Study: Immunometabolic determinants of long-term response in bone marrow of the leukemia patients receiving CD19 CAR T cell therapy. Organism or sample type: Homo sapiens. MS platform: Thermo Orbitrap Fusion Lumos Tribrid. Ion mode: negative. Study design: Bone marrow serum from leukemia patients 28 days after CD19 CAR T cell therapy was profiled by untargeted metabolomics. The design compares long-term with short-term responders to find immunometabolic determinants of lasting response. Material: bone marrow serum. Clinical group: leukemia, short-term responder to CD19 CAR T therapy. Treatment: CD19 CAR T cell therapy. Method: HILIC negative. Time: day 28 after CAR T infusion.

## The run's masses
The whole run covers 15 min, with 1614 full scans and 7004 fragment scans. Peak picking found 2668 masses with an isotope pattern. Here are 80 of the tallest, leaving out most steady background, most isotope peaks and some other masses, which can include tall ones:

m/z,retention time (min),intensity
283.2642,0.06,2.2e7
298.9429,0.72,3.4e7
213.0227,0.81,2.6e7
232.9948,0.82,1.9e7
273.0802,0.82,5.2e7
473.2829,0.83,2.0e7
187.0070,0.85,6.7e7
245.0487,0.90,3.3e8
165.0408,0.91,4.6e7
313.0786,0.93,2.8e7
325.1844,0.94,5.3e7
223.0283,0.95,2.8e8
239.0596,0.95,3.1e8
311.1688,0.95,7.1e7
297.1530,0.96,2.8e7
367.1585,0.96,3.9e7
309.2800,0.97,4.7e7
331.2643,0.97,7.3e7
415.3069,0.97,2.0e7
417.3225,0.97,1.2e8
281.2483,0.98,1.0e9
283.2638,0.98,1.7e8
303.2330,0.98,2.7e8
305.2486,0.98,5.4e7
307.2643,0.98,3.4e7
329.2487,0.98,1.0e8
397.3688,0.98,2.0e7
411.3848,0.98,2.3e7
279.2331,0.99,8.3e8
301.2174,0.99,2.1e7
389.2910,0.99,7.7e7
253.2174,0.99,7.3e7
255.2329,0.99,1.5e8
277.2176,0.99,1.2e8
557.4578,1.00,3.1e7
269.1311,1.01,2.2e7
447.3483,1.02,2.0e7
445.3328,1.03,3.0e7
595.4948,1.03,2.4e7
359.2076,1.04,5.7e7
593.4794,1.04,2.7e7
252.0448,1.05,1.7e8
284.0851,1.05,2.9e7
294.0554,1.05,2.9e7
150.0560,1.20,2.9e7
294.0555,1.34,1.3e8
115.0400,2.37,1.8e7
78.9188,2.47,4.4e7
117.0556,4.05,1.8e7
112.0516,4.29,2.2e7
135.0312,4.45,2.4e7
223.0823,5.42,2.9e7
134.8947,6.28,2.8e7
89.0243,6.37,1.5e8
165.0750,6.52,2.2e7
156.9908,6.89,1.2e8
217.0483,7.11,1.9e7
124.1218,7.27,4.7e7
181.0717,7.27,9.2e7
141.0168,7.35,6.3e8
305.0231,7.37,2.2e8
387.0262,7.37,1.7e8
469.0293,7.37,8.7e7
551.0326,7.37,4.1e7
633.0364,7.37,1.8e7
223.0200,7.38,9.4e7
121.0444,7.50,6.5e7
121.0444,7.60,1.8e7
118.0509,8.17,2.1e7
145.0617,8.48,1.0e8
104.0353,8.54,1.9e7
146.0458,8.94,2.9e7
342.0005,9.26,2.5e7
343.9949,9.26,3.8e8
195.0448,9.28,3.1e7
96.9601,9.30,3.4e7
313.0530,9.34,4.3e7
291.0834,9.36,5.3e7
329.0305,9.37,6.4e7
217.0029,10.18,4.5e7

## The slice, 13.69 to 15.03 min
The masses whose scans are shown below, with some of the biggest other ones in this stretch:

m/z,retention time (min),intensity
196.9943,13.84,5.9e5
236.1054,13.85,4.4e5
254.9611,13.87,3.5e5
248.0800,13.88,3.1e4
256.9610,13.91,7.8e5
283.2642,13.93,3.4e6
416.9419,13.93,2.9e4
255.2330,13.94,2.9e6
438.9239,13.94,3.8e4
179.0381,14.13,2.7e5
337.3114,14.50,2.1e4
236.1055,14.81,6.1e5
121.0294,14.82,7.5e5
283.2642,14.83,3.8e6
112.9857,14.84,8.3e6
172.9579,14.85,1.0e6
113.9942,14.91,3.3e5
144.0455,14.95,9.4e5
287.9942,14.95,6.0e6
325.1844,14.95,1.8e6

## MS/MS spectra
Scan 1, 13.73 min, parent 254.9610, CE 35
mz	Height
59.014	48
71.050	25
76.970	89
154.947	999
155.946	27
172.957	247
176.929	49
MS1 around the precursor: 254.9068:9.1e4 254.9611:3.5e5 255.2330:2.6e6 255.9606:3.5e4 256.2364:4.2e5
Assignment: Reads as inorganic or metal-containing ion. The spectrum may be mixed.

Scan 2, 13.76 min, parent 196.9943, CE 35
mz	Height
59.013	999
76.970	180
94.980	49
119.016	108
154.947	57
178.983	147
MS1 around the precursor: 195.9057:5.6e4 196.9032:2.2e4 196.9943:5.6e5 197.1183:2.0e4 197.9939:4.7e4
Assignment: Precursor loses H2O to 178.983. Candidate ion formulas, none certain: C5H9O4S2- 0.74. Top candidate: [M-H]- of C5H10O4S2. Under C5H9O4S2-: fragments: 178.983 C5H7O3S2-, 154.947 C2H3O4S2-, 119.016 C4H7O2S-, 94.980 CH3O3S-, 76.970 CHO2S-, 59.013 C2H3O2-. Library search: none.

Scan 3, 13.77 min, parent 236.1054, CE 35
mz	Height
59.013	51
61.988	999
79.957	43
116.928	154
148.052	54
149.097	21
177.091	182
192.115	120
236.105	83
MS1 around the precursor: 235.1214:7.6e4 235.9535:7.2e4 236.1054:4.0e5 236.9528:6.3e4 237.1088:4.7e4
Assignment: Precursor loses CO2 to 192.115. Low-mass fragments fit 59.013 C2H3O2-. Candidate ion formulas, none certain: C9H19NO4P- 0.19. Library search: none.

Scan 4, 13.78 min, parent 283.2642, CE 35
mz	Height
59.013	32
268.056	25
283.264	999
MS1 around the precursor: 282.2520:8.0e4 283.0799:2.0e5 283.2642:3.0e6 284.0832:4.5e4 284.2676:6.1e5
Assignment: Composition C18H35O2-; not identified further. A better scan would help confirm this.
Candidates for C18H36O2 [M-H]-, with the chance of each: 0.29 Palmityl acetate, CCCCCCCCCCCCCCCCOC(C)=O | 0.71 none of these
Fragment ions: 59.013: C2H3O2- | 283.264: precursor

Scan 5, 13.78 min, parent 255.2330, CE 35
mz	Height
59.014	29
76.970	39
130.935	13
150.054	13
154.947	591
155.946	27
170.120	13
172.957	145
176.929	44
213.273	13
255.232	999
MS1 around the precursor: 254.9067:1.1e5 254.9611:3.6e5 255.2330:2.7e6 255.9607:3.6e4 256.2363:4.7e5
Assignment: Composition C16H31O2-; not identified further.

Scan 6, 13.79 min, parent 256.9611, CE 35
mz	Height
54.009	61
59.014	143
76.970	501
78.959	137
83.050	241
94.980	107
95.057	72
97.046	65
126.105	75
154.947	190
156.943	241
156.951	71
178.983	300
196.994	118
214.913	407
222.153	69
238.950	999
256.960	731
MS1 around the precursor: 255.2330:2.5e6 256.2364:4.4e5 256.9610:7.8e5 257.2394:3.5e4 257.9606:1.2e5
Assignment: Reads as inorganic or metal-containing ion.

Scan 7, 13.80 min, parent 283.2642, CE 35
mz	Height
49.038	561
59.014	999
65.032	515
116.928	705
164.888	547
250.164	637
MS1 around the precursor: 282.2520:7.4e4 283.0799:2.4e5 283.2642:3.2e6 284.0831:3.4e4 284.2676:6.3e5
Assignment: Likely formula C18H36O2 ([M-H]-, ion C18H35O2-). Much of the strong signal is not assigned to this ion.

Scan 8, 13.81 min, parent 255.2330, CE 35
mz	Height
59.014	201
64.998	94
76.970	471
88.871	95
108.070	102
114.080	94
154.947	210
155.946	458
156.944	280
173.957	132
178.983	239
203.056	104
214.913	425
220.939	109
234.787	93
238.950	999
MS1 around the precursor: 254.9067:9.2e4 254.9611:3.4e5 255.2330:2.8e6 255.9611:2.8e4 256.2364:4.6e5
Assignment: Composition C16H31O2-; not identified further. A better scan would help confirm this. Much of the strong signal is not assigned to this ion.

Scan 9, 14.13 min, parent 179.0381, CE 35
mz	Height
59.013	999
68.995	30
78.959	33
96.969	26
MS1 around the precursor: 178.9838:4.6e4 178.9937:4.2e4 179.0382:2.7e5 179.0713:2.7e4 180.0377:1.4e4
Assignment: Tentative composition C6H11O4S-.
Fragment ions: 59.013: C2H3O2-

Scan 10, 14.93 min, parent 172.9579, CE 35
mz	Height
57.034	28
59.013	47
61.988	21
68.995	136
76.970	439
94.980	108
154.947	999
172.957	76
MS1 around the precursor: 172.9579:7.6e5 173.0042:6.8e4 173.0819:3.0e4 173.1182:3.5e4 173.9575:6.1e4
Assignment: Reads as inorganic or metal-containing ion.

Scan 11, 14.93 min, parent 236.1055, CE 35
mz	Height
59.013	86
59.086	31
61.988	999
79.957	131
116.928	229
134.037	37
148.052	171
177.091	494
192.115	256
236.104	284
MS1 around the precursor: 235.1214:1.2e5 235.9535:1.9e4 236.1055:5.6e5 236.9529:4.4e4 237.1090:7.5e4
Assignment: Precursor loses CO2 to 192.115. Low-mass fragments fit 59.013 C2H3O2-. Candidate ion formulas, none certain: C9H19NO4P- 0.15. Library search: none.

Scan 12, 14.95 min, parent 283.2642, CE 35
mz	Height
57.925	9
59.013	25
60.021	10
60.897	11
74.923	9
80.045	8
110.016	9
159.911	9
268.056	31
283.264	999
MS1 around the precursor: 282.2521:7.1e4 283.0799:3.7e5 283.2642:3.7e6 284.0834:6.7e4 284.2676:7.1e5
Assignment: Tentative composition C18H35O2-.

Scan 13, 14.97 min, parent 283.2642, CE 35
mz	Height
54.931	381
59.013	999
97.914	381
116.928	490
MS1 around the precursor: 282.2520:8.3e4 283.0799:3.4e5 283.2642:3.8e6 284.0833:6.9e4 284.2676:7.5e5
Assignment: Likely formula C18H36O2 ([M-H]-, ion C18H35O2-). Much of the strong signal is not assigned to this ion.

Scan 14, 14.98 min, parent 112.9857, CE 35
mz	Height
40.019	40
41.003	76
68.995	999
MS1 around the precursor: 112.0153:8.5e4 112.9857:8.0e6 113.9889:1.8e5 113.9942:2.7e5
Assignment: [M-H]- of C2HF3O2; a weak lead is Trifluoroacetic acid, O=C(O)C(F)(F)F or something close to it. Likely class: Carboxylic acids and derivatives.
Candidates for C2HF3O2 [M-H]-, with the chance of each: 0.49 Trifluoroacetic acid, O=C(O)C(F)(F)F | 0.51 none of these
Fragment ions: 68.995: CF3-

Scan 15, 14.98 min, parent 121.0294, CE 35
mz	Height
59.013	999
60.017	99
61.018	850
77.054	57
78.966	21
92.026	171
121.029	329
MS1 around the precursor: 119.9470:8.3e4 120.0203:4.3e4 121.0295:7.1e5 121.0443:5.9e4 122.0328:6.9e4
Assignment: Likely formula C7H6O2 ([M-H]-, ion C7H5O2-).

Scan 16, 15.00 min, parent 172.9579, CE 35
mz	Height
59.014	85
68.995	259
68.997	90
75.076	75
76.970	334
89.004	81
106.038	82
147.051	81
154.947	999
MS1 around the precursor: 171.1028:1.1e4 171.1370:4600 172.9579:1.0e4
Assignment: Reads as inorganic or metal-containing ion.

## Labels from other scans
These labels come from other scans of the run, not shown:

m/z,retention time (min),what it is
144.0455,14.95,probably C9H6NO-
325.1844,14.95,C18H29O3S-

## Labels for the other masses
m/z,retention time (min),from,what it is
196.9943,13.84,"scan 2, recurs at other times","unassigned (perhaps background, or a peak's tail)"
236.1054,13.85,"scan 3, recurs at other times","unassigned (perhaps background, or a peak's tail)"
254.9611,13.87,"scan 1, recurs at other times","probably an inorganic or metal-containing ion (perhaps background, or a peak's tail)"
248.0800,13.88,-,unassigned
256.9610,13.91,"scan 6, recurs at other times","probably an inorganic or metal-containing ion (perhaps background, or a peak's tail)"
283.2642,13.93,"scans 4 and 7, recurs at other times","probably C18H36O2 [M-H]- (the spectrum may be mixed) (perhaps background, or a peak's tail)"
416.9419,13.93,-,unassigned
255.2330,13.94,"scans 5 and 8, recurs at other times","probably C16H31O2- (perhaps background, or a peak's tail)"
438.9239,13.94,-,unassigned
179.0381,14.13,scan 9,tentatively C6H11O4S-
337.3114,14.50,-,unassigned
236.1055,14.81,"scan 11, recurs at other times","unassigned (perhaps background, or a peak's tail)"
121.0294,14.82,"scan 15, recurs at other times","probably C7H6O2 [M-H]- (perhaps background, or a peak's tail)"
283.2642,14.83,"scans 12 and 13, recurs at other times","probably C18H36O2 [M-H]- (the spectrum may be mixed) (perhaps background, or a peak's tail)"
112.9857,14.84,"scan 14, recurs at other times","tentatively Trifluoroacetic acid or an isomer, C2HF3O2 [M-H]-, usually a lab contaminant (perhaps background, or a peak's tail)"
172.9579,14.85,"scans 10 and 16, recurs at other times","probably an inorganic or metal-containing ion (perhaps background, or a peak's tail)"
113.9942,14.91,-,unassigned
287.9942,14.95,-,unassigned